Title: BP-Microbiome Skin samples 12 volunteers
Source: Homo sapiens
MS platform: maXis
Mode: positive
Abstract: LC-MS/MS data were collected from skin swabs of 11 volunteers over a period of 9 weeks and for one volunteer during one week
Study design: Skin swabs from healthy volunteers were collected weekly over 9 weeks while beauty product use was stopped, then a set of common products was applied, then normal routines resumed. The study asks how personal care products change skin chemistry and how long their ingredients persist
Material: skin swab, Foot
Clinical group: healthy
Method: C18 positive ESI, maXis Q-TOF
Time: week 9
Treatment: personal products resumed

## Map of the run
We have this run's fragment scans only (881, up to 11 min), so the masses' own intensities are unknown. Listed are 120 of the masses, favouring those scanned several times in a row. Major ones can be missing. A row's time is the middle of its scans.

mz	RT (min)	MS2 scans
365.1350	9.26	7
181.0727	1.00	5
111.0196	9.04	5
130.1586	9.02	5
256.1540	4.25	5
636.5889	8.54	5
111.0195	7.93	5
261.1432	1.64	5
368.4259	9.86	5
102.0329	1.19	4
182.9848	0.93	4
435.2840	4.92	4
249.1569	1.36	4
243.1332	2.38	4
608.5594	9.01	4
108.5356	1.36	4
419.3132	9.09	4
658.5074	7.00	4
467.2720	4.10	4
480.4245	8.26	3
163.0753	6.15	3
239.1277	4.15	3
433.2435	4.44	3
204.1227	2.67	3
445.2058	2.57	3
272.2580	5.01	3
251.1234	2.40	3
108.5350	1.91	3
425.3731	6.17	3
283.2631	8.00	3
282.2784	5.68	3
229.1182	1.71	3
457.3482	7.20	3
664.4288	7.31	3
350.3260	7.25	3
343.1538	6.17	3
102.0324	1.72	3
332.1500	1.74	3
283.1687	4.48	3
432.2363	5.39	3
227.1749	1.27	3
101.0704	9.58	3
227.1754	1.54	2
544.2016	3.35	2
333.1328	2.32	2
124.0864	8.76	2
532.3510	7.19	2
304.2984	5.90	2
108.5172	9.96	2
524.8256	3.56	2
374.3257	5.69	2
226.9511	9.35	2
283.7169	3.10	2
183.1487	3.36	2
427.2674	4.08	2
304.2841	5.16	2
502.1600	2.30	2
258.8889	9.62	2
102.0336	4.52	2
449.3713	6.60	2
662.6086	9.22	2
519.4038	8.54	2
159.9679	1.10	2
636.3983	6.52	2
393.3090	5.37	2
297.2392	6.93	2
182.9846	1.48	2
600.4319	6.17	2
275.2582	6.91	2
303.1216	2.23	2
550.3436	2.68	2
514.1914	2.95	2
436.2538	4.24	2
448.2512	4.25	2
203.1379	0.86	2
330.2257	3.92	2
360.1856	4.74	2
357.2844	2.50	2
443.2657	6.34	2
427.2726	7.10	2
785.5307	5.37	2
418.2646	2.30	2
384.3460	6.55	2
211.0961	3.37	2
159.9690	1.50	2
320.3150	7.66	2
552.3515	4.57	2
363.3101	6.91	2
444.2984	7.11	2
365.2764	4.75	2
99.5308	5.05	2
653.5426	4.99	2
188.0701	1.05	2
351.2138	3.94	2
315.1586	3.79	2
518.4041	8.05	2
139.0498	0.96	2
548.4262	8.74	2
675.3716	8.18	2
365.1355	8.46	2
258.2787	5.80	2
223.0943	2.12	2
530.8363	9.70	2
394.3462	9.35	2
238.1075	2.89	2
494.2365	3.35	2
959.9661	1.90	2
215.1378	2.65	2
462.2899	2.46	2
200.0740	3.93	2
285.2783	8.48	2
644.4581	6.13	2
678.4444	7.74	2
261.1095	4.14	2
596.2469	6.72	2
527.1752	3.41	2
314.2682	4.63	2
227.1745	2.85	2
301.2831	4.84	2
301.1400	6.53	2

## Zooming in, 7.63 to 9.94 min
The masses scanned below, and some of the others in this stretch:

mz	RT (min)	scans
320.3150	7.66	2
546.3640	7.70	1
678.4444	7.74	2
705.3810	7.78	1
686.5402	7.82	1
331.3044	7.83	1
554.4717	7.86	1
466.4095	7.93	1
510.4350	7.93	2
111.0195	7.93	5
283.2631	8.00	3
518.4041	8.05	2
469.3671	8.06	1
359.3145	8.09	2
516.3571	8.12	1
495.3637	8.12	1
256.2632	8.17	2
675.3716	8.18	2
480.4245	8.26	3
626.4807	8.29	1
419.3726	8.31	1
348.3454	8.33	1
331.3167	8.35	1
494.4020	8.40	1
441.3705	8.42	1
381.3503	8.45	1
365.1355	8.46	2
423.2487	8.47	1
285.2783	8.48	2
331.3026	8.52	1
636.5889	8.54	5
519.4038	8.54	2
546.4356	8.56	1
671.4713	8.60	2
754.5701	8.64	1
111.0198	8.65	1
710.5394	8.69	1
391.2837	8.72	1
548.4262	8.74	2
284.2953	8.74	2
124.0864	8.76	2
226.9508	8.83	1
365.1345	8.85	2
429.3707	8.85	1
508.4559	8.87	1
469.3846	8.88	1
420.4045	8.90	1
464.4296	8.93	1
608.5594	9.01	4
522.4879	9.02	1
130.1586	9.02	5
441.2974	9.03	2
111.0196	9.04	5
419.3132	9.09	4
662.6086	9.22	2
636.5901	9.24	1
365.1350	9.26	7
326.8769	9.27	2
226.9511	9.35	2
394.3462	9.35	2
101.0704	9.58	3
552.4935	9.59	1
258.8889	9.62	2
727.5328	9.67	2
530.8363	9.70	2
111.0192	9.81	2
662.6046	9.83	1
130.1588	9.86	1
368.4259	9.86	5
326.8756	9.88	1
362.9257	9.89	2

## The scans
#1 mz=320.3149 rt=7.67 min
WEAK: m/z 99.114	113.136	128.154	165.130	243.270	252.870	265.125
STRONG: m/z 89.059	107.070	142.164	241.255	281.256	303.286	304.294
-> The ion is C18H42NO3+. A better scan would help confirm this.

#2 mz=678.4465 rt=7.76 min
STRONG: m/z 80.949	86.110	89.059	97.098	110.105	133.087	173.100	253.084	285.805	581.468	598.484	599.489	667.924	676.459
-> By mass alone: 89.059 C4H9O2+. Often a marker: 89.059 (polyethylene glycol unit); isomers are possible.

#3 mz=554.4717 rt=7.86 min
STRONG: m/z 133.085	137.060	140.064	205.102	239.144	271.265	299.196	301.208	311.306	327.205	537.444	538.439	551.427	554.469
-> Mass differences fit NH3 to 537.444.

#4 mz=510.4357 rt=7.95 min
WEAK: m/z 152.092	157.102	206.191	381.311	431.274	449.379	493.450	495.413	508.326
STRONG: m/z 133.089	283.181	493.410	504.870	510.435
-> The ion is C27H60NO7+. A better scan would help confirm this.

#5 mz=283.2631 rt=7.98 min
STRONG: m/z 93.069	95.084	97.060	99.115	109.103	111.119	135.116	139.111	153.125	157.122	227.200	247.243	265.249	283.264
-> The ion is C18H35O2+. Some main peaks are unassigned, so the spectrum may be mixed.

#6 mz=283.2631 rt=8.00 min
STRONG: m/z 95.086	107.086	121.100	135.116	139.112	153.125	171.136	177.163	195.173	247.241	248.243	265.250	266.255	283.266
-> The ion is C18H35O2+.

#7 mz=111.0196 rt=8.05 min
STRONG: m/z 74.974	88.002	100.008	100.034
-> Best ion formula, uncertain: C2H8O3P+. A better scan would help confirm this. Some main peaks are unassigned, so the spectrum may be mixed.

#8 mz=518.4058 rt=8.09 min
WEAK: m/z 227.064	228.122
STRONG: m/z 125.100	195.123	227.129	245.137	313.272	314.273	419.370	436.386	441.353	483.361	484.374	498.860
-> The ion is C28H56NO7+. A better scan would help confirm this. Some main peaks are unassigned, so the spectrum may be mixed.

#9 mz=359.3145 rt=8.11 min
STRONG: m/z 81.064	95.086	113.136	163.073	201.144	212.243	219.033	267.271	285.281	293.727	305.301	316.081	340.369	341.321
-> The ion is C21H43O4+. A better scan would help confirm this. Some main peaks are unassigned, so the spectrum may be mixed.

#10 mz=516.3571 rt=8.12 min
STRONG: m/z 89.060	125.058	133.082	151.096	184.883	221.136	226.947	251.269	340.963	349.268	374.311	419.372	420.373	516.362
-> By mass alone: 89.060 C4H9O2+. Often a marker: 89.060 (polyethylene glycol unit); isomers are possible.

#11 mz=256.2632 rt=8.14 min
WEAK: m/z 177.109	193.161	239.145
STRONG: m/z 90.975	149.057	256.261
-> Best ion formula, uncertain: C16H34NO+. A better scan would help confirm this.

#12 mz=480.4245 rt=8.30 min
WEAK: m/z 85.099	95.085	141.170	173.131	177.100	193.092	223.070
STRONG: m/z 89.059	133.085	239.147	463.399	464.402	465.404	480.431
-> Ion C26H58NO6+, likely [M+NH4]+ of C26H54O6; structure open. Class: Organooxygen compounds. A better scan would help confirm this.
Peaks:
  95.085 C7H11+
  173.131 C13H17+
  239.147 C10H23O6+
  463.399 C26H55O6+
  480.431 C26H58NO6+ (precursor)
Ranked candidates for C26H54O6 [M+NH4]+:
  0.42 2-[2-[2-[2-(2-hexadecoxyethoxy)ethoxy]ethoxy]ethoxy]ethanol, CCCCCCCCCCCCCCCCOCCOCCOCCOCCOCCO
  0.58 something else

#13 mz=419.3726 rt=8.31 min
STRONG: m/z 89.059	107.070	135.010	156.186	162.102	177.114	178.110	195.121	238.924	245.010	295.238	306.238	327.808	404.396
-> By mass alone: 107.070 C4H11O3+, 89.059 C4H9O2+. Often a marker: 89.059 (polyethylene glycol unit); isomers are possible.

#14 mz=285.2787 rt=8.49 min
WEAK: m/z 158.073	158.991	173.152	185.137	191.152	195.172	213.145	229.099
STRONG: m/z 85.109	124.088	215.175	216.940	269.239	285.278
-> Best ion formula, uncertain: C18H37O2+. A better scan would help confirm this.

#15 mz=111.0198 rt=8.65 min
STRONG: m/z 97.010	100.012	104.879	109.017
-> Best ion formula, uncertain: C2H8O3P+. A better scan would help confirm this. Some main peaks are unassigned, so the spectrum may be mixed.

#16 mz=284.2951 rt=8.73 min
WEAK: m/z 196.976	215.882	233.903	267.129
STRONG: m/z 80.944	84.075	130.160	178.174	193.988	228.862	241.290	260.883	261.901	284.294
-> Best ion formula, uncertain: C18H38NO+. Some main peaks are unassigned, so the spectrum may be mixed.

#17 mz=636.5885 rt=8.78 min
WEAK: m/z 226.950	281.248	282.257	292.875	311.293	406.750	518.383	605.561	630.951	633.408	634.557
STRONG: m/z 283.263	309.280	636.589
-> Tentative formulas, best first: C40H78NO4+, score 0.11.

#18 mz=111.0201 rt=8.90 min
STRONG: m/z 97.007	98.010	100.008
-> Best ion formula, uncertain: C2H8O3P+. A better scan would help confirm this. Some main peaks are unassigned, so the spectrum may be mixed.

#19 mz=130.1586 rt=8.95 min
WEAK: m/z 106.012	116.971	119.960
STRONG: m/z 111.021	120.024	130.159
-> The ion is C8H20N+. A better scan would help confirm this. Some main peaks are unassigned, so the spectrum may be mixed.

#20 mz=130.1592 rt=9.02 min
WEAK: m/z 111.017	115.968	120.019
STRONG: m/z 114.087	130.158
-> Best ion formula, uncertain: C8H20N+.

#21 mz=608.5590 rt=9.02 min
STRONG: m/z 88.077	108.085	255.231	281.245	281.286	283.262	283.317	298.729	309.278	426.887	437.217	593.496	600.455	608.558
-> By mass alone: 88.077 C4H10NO+. Tentative formulas, best first: C38H74NO4+, score 0.28.

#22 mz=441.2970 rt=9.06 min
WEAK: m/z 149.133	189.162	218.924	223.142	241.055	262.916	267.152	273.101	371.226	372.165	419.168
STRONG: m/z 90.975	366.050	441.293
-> Best ion formula, uncertain: C26H42NaO4+. Another ion of the same compound would help confirm this. Some main peaks are unassigned, so the spectrum may be mixed.

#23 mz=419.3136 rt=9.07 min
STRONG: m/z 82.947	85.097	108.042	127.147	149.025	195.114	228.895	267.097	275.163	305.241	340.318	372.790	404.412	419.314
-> Best ion formula, uncertain: C26H43O4+. Some main peaks are unassigned, so the spectrum may be mixed.

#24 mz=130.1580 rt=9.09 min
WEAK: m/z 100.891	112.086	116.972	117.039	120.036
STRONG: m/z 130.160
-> Best ion formula, uncertain: C8H20N+. A better scan would help confirm this.

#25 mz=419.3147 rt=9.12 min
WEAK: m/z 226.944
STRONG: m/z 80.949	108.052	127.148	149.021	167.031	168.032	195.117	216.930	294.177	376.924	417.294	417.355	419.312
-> Best ion formula, uncertain: C26H43O4+. A better scan would help confirm this. Some main peaks are unassigned, so the spectrum may be mixed.

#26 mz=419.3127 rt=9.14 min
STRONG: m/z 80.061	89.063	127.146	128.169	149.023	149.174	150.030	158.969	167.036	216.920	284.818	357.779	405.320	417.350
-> Best ion formula, uncertain: C26H43O4+. A better scan would help confirm this. Some main peaks are unassigned, so the spectrum may be mixed.

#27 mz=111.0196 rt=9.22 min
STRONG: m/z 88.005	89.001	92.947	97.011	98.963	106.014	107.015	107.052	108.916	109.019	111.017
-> Best ion formula, uncertain: C2H8O3P+. A better scan would help confirm this. Some main peaks are unassigned, so the spectrum may be mixed.

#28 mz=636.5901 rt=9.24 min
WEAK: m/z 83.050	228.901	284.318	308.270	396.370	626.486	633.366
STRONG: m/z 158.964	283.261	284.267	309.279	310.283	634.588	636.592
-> By mass alone: 83.050 C5H7O+.

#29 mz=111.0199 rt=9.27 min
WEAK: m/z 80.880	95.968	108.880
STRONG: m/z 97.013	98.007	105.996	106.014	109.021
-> Best ion formula, uncertain: C2H8O3P+. A better scan would help confirm this. Some main peaks are unassigned, so the spectrum may be mixed.

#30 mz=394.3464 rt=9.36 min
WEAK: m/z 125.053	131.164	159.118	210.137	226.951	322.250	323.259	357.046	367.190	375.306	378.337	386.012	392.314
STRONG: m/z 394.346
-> The ion is C28H44N+. A better scan would help confirm this.

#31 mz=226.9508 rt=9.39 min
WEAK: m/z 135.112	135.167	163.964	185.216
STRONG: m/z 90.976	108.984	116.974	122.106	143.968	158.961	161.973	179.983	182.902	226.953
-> Reads as salt cluster ion. A better scan would help confirm this.

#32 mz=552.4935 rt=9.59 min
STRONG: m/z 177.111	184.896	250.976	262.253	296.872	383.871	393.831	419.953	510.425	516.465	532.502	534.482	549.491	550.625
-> Best ion formula, uncertain: C34H66NO4+. A better scan would help confirm this. Some main peaks are unassigned, so the spectrum may be mixed.

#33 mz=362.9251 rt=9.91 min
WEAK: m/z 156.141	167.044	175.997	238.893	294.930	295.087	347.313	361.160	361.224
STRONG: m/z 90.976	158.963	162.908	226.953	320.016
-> Reads as salt cluster ion.

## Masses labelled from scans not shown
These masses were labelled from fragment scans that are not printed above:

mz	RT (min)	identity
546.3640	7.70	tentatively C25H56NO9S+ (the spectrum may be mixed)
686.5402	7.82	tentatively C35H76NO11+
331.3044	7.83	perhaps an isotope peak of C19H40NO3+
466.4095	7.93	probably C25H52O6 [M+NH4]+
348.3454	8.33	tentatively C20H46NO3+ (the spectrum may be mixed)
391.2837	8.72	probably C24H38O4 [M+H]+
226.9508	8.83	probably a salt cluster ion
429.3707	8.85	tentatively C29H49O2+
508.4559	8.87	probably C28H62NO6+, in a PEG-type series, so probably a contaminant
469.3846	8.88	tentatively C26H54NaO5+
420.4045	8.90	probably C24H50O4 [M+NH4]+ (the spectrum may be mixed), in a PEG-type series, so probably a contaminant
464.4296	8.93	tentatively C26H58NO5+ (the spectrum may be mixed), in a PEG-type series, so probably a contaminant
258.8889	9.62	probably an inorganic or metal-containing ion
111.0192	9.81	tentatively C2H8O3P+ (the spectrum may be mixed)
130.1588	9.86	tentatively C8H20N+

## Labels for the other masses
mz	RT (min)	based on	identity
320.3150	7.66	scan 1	probably C18H42NO3+
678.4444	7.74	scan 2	unknown
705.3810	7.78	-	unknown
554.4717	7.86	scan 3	unknown
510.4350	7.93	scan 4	probably C27H60NO7+
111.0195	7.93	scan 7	tentatively C2H8O3P+ (the spectrum may be mixed)
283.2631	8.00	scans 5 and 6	probably C18H35O2+ (the spectrum may be mixed)
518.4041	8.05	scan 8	probably C28H56NO7+ (the spectrum may be mixed)
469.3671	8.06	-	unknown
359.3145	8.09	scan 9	probably C21H43O4+ (the spectrum may be mixed)
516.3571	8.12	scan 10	unknown
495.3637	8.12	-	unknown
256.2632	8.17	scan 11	tentatively C16H34NO+
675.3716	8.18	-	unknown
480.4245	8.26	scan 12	probably C26H54O6 [M+NH4]+
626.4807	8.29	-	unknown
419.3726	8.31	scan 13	unknown
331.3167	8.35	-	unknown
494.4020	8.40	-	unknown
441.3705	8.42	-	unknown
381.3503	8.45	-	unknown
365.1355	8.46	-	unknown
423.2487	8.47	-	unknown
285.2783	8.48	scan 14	tentatively C18H37O2+
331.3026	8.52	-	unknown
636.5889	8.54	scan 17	unknown
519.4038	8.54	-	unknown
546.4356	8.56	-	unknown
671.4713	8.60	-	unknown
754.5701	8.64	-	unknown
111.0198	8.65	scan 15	tentatively C2H8O3P+ (the spectrum may be mixed)
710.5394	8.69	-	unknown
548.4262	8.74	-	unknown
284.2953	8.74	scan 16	tentatively C18H38NO+ (the spectrum may be mixed)
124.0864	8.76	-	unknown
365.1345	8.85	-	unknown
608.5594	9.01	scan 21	unknown
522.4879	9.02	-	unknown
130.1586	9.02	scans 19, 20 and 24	probably C8H20N+ (the spectrum may be mixed)
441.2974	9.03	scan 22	tentatively C26H42NaO4+ (the spectrum may be mixed)
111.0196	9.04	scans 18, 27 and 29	tentatively C2H8O3P+ (the spectrum may be mixed)
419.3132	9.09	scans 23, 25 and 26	tentatively C26H43O4+ (the spectrum may be mixed)
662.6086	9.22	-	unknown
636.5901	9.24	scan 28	unknown
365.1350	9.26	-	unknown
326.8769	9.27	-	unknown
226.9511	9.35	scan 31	probably a salt cluster ion
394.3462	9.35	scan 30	probably C28H44N+
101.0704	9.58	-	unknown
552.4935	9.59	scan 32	tentatively C34H66NO4+ (the spectrum may be mixed)
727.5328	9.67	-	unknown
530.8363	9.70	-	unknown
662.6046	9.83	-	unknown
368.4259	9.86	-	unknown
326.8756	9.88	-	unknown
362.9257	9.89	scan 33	probably a salt cluster ion